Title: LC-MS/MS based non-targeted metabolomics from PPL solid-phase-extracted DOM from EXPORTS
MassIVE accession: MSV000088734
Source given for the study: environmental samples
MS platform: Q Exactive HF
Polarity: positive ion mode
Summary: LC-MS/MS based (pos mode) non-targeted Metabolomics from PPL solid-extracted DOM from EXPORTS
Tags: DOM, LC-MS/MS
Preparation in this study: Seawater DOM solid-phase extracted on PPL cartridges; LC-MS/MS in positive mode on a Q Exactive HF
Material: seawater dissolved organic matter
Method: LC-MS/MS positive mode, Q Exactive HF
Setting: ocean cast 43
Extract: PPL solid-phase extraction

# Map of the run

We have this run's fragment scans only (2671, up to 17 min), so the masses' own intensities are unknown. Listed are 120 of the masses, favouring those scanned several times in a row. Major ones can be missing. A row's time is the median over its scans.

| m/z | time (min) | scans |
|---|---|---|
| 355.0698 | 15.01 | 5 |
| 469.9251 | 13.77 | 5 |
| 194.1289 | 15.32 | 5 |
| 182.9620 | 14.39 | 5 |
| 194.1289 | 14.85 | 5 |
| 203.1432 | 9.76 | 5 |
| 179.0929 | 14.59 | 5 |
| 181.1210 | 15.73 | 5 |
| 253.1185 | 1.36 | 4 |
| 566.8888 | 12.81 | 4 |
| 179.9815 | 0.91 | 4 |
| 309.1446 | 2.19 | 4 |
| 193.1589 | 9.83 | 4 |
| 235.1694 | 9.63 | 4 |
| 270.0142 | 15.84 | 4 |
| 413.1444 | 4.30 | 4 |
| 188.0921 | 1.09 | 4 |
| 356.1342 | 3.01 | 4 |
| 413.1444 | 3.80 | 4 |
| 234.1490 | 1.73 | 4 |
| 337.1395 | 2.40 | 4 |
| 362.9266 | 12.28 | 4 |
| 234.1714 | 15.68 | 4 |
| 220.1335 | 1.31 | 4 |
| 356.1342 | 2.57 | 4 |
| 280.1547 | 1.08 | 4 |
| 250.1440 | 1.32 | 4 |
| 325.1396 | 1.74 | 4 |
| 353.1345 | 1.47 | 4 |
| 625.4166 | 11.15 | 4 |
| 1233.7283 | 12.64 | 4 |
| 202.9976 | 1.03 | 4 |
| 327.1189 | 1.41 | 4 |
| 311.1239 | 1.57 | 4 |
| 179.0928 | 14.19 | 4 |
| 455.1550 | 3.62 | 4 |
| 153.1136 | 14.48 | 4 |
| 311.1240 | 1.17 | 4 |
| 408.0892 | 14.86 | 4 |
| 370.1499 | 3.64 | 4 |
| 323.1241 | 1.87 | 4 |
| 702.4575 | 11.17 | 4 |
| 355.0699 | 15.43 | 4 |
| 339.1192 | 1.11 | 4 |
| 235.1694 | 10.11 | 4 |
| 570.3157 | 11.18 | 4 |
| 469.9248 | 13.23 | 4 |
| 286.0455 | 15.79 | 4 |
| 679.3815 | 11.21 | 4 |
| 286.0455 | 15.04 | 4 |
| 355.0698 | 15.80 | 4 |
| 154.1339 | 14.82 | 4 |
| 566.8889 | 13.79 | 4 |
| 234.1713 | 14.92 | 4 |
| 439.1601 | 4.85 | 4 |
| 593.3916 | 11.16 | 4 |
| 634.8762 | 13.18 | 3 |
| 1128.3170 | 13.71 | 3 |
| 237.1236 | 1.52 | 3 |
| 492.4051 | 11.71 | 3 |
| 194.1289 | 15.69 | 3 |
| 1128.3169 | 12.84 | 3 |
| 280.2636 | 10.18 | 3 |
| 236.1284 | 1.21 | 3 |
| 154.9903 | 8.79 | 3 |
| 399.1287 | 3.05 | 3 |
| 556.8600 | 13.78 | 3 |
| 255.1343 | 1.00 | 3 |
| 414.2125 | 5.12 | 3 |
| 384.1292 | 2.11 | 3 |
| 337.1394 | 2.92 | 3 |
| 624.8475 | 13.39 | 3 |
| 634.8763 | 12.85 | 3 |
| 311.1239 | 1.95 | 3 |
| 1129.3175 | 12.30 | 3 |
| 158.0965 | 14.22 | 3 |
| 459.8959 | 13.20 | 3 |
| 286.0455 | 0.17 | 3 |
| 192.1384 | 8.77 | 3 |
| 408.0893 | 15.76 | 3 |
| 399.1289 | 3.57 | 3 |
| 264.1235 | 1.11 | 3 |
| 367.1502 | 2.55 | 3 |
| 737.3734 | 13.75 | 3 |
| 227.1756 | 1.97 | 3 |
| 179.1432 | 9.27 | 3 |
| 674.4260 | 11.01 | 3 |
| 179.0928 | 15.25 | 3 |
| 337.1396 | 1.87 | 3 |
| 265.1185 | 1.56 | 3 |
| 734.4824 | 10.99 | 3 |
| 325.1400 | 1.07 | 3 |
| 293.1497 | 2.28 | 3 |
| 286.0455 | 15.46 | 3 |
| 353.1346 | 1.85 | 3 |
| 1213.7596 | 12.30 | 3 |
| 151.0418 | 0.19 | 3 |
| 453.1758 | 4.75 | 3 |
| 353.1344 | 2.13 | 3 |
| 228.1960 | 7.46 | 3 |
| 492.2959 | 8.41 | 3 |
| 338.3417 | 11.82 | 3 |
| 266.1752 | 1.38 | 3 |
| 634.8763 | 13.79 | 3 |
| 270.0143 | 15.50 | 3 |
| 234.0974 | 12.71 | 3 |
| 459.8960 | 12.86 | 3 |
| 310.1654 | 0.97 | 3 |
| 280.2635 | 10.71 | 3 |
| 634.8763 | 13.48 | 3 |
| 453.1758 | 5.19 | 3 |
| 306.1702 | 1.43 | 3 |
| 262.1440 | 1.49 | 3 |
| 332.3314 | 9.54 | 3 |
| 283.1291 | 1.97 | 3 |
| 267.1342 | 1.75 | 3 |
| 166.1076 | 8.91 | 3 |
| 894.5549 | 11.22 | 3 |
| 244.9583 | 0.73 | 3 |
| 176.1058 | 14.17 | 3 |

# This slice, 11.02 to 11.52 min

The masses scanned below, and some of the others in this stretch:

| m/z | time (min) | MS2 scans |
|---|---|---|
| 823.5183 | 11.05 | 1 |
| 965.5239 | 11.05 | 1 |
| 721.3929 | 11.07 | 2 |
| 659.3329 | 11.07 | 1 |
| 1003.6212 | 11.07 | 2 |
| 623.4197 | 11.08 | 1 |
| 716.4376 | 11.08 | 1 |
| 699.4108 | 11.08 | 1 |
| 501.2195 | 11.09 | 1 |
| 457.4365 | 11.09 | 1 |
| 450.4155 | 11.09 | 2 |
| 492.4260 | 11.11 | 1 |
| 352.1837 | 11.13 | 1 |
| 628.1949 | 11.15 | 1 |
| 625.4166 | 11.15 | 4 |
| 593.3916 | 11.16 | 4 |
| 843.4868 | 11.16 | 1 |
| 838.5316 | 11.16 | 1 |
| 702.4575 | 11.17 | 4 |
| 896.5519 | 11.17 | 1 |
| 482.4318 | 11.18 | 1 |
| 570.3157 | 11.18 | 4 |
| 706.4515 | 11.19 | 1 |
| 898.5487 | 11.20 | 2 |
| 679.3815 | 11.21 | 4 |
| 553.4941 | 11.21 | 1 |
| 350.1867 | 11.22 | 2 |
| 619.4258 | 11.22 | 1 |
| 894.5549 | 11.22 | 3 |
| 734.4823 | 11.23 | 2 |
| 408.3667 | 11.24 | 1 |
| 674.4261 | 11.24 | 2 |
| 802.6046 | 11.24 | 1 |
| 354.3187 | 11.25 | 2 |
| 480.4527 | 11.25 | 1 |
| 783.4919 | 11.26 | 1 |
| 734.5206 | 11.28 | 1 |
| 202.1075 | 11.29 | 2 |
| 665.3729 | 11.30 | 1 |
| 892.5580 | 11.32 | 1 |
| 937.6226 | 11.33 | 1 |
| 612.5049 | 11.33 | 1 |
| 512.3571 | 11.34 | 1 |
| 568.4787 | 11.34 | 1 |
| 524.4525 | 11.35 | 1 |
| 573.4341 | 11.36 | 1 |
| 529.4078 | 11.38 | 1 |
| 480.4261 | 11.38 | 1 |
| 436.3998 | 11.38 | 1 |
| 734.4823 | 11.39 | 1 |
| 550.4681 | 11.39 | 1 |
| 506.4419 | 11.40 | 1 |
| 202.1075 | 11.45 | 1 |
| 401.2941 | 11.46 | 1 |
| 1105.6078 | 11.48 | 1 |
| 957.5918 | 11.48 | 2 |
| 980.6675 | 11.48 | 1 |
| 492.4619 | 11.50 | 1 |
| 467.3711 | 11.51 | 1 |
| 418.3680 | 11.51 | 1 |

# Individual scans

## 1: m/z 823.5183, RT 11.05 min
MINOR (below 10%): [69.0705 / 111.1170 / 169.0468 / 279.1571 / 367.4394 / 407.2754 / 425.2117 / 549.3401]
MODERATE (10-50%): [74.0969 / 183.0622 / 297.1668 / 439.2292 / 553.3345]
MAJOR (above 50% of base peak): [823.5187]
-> Low-mass fragments fit 111.1170 C8H15+, 74.0969 C4H12N+, 69.0705 C5H9+. Formula: undetermined. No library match.

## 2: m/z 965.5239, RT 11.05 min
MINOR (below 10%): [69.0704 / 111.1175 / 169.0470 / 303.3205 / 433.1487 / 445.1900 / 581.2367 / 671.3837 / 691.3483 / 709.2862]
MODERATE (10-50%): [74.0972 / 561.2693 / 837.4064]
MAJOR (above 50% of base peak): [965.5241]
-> Low-mass fragments fit 111.1175 C8H15+, 69.0704 C5H9+. Formula: undetermined. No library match.

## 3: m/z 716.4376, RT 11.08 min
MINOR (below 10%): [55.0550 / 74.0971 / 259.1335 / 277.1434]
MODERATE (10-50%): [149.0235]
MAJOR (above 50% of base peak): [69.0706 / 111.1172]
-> Tentative formulas, best first: C40H62NO10+ 0.79. If C40H62NO10+: fragment formulas: 277.1434 C16H21O4+, 259.1335 C16H19O3+, 149.0235 C8H5O3+, 111.1172 C8H15+, 74.0971 C4H12N+, 69.0706 C5H9+, 55.0550 C4H7+. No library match.

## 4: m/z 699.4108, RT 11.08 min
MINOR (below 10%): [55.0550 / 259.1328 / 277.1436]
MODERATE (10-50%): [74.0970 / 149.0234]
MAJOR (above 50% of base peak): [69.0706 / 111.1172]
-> Low-mass fragments fit 149.0234 C8H5O3+, 111.1172 C8H15+, 74.0970 C4H12N+, 69.0706 C5H9+. Possible markers: 149.0234 (phthalate). Formula: undetermined. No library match.

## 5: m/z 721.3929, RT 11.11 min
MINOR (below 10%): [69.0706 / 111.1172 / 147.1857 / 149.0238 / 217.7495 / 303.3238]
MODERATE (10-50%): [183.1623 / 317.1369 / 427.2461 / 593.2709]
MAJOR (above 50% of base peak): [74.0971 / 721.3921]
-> Low-mass fragments fit 111.1172 C8H15+, 74.0971 C4H12N+, 69.0706 C5H9+. Formula: undetermined. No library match.

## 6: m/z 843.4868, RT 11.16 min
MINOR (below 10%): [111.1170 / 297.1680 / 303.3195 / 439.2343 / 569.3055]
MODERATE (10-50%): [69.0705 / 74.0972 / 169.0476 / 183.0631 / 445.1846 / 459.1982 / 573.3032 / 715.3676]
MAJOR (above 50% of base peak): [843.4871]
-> Low-mass fragments fit 111.1170 C8H15+, 69.0705 C5H9+. Formula: undetermined. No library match.

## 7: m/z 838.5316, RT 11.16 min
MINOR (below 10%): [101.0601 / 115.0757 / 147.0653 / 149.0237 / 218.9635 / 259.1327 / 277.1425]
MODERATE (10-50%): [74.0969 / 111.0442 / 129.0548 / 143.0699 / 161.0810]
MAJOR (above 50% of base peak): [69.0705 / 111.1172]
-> Low-mass fragments fit 129.0548 C6H9O3+, 115.0757 C6H11O2+, 111.1172 C8H15+, 111.0442 C6H7O2+, 101.0601 C5H9O2+, 74.0969 C4H12N+, 69.0705 C5H9+. Formula: undetermined. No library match.

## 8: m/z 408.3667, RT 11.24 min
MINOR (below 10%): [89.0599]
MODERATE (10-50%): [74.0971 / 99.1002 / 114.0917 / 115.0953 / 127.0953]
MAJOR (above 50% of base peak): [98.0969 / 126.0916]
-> Low-mass fragments fit 126.0916 C7H12NO+, 114.0917 C6H12NO+, 98.0969 C6H12N+, 89.0599 C4H9O2+, 74.0971 C4H12N+. Formula: undetermined. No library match.

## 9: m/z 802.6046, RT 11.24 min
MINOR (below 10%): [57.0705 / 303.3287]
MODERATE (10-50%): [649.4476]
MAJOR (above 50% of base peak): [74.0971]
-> Low-mass fragments fit 74.0971 C4H12N+, 57.0705 C4H9+. Formula: undetermined. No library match.

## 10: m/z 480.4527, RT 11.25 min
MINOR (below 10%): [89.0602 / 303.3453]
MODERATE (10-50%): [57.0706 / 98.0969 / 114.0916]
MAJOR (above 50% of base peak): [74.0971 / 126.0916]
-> Tentative formulas, best first: C29H58N3O2+ 0.56. The first would be C29H57N3O2 as [M+H]+. If C29H58N3O2+: assigned ions: 126.0916 C7H12NO+, 114.0916 C6H12NO+, 98.0969 C6H12N+, 74.0971 C4H12N+, 57.0706 C4H9+. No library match.

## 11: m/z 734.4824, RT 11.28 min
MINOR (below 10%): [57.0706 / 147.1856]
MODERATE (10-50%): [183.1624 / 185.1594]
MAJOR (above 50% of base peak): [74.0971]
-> Low-mass fragments fit 74.0971 C4H12N+. Tentative formulas, best first: C34H73NO13P+ 0.17. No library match.

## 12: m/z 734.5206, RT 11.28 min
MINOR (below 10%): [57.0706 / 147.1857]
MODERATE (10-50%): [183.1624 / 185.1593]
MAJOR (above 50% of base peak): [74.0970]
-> Low-mass fragments fit 74.0970 C4H12N+. Tentative formulas, best first: C42H72NO9+ 0.49. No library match.

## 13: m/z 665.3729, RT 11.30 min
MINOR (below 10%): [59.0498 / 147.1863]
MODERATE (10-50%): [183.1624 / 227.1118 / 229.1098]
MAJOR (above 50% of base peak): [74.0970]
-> Low-mass fragments fit 74.0970 C4H12N+, 59.0498 C3H7O+. Formula: undetermined. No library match.

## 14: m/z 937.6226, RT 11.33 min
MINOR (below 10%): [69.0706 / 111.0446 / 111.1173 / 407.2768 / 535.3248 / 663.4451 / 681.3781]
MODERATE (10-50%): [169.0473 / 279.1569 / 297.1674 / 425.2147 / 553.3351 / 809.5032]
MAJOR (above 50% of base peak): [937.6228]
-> Low-mass fragments fit 111.1173 C8H15+, 111.0446 C6H7O2+, 69.0706 C5H9+. Formula: undetermined. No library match.

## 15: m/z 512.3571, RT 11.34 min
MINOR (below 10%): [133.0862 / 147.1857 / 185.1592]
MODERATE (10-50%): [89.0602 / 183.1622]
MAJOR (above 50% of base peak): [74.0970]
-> Low-mass fragments fit 89.0602 C4H9O2+, 74.0970 C4H12N+. Tentative formulas, best first: C28H50NO7+ 0.10. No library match.

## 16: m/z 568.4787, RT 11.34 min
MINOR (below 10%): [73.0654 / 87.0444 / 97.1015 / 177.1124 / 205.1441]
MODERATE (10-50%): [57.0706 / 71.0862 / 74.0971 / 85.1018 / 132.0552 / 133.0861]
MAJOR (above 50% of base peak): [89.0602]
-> Composition C30H66NO8+; not identified further. Estimated probability 1.00.
Fragment ions:
  57.0706 = C4H9+
  71.0862 = C5H11+
  73.0654 = C4H9O+
  85.1018 = C6H13+
  87.0444 = C4H7O2+
  97.1015 = C7H13+
  205.1441 = C10H21O4+

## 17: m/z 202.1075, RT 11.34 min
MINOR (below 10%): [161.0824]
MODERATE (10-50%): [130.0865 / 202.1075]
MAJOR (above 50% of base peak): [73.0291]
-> Composition C9H16NO4+; not identified further. Estimated probability 0.99. Likely class: Carboxylic acids and derivatives.
Fragment ions:
  73.0291 = C3H5O2+ (C6H11NO2 lost)
  130.0865 = C6H12NO2+ (C3H4O2 lost)
  161.0824 = C7H13O4+ (C2H3N lost)
  202.1075 = C9H16NO4+ precursor

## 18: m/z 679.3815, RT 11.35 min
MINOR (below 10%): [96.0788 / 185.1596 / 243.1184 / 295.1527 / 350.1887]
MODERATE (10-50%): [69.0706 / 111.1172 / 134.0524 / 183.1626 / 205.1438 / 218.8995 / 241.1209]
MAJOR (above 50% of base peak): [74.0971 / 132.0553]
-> Low-mass fragments fit 111.1172 C8H15+, 74.0971 C4H12N+, 69.0706 C5H9+. Formula: undetermined. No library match.

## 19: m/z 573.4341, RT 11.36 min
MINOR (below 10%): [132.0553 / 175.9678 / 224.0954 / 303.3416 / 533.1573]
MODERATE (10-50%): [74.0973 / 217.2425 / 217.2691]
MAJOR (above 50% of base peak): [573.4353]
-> Composition C30H62NaO8+; not identified further. Another ion of the same compound would help confirm this.

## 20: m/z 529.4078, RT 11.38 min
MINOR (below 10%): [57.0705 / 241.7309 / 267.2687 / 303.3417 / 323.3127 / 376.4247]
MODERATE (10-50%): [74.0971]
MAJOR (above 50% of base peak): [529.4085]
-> Composition C28H58NaO7+; not identified further. Another ion of the same compound would help confirm this.

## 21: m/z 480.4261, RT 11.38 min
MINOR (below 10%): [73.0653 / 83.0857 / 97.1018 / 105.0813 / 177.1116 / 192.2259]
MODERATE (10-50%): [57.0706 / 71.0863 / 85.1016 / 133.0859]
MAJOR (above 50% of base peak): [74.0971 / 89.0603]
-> Composition C26H58NO6+; not identified further. Estimated probability 0.98. Likely class: Organooxygen compounds.
Fragment ions:
  57.0706 = C4H9+
  71.0863 = C5H11+
  73.0653 = C4H9O+
  83.0857 = C6H11+
  85.1016 = C6H13+
  97.1018 = C7H13+

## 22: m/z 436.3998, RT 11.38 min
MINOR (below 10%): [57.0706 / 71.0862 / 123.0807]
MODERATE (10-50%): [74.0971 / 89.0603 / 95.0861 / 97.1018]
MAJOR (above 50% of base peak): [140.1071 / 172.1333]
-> Tentative composition C24H54NO5+. Estimated probability 0.81.
Fragment ions:
  57.0706 = C4H9+
  71.0862 = C5H11+
  95.0861 = C7H11+
  97.1018 = C7H13+
  123.0807 = C8H11O+
  172.1333 = C9H18NO2+

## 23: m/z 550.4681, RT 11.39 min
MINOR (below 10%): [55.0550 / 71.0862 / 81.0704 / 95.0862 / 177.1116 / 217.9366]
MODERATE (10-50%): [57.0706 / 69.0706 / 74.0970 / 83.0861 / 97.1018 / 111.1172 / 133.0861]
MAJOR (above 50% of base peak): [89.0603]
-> [M+NH4]+ of C30H60O7; a weak lead is CCCCCCCCC=CCCCCCCCCOCCOCCOCCOCCOCCOCCO or something close to it. Estimated probability 0.63. Likely class: Organooxygen compounds.
Fragment ions:
  55.0550 = C4H7+
  57.0706 = C4H9+
  69.0706 = C5H9+
  71.0862 = C5H11+
  81.0704 = C6H9+
  83.0861 = C6H11+
  95.0862 = C7H11+
  97.1018 = C7H13+
  111.1172 = C8H15+

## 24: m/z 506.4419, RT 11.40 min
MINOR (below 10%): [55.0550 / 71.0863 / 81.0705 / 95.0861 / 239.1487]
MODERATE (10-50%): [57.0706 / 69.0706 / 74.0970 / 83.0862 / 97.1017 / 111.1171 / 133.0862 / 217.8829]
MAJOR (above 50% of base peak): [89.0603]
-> Composition C28H60NO6+; not identified further. Estimated probability 1.00.
Fragment ions:
  55.0550 = C4H7+
  57.0706 = C4H9+
  69.0706 = C5H9+
  71.0863 = C5H11+
  81.0705 = C6H9+
  83.0862 = C6H11+
  95.0861 = C7H11+
  97.1017 = C7H13+
  111.1171 = C8H15+

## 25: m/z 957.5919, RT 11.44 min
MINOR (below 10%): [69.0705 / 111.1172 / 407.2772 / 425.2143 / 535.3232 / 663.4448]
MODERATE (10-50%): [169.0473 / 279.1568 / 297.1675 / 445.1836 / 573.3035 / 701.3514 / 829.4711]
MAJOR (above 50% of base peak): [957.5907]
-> Low-mass fragments fit 111.1172 C8H15+, 69.0705 C5H9+. Formula: undetermined. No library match.

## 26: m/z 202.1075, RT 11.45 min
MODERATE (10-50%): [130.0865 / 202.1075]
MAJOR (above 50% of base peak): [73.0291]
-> Composition C9H16NO4+; not identified further. Estimated probability 0.99. Likely class: Carboxylic acids and derivatives.
Fragment ions:
  73.0291 = C3H5O2+ (C6H11NO2 lost)
  130.0865 = C6H12NO2+ (C3H4O2 lost)
  202.1075 = C9H16NO4+ precursor

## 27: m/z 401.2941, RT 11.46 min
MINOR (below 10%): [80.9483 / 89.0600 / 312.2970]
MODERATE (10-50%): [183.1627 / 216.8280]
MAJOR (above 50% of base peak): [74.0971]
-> Low-mass fragments fit 89.0600 C4H9O2+, 74.0971 C4H12N+. Formula: undetermined. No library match.

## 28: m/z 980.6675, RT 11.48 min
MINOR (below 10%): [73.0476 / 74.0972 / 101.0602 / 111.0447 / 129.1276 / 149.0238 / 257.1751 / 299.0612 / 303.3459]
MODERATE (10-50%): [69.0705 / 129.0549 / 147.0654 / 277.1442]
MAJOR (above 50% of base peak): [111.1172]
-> Low-mass fragments fit 147.0654 C6H11O4+, 129.0549 C6H9O3+, 111.1172 C8H15+, 111.0447 C6H7O2+, 101.0602 C5H9O2+, 74.0972 C4H12N+, 69.0705 C5H9+. Formula: undetermined. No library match.

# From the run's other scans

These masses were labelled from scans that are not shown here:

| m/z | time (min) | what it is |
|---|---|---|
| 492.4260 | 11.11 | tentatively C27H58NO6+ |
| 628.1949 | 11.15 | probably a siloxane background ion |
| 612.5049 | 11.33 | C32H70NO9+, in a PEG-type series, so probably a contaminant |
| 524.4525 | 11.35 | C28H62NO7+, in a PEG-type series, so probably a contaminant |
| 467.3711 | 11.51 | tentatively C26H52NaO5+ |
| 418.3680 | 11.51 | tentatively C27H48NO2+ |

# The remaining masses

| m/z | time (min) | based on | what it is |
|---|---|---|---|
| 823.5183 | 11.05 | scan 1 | unlabelled |
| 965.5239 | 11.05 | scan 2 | unlabelled |
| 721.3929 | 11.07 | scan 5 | unlabelled |
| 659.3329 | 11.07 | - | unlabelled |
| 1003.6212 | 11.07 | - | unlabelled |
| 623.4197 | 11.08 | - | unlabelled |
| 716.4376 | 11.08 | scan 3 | unlabelled |
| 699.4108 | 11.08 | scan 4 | unlabelled |
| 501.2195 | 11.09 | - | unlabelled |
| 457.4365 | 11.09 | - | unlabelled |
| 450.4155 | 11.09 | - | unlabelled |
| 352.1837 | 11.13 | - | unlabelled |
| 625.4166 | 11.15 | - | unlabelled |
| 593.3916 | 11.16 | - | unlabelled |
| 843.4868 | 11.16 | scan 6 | unlabelled |
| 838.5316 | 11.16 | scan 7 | unlabelled |
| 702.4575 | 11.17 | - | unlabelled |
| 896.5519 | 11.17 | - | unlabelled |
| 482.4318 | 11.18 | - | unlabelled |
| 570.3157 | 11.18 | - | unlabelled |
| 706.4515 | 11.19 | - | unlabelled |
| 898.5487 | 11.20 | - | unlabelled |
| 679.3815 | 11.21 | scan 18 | unlabelled |
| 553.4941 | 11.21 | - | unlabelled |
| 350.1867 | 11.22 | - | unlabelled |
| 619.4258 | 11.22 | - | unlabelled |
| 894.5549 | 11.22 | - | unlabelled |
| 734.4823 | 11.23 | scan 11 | unlabelled |
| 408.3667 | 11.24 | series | probably a PEG-type polymer or detergent, one of a series 44.026 Da apart in neutral mass |
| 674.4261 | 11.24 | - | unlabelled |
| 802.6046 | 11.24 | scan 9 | unlabelled |
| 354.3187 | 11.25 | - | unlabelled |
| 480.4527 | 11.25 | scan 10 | unlabelled |
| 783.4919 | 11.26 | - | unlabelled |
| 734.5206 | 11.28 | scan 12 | unlabelled |
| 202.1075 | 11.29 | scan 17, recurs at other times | C9H16NO4+ (perhaps background, or a peak's tail) |
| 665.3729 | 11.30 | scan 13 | unlabelled |
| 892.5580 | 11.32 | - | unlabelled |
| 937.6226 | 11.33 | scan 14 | unlabelled |
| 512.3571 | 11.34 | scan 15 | unlabelled |
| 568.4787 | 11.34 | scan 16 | C30H66NO8+, in a PEG-type series, so probably a contaminant |
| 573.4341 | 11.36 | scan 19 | probably C30H62NaO8+ |
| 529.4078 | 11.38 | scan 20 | probably C28H58NaO7+ |
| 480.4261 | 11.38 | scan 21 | C26H58NO6+, in a PEG-type series, so probably a contaminant |
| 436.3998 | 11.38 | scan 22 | tentatively C24H54NO5+, in a PEG-type series, so probably a contaminant |
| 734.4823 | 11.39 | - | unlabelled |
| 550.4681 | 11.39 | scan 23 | tentatively CCCCCCCCC=CCCCCCCCCOCCOCCOCCOCCOCCOCCO or an isomer, C30H60O7 [M+NH4]+, usually a lab contaminant |
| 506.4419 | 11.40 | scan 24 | C28H60NO6+ |
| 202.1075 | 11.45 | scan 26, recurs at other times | C9H16NO4+ (perhaps background, or a peak's tail) |
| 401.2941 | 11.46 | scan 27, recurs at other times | unlabelled (perhaps background, or a peak's tail) |
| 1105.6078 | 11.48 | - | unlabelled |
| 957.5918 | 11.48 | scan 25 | unlabelled |
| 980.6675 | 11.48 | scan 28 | unlabelled |
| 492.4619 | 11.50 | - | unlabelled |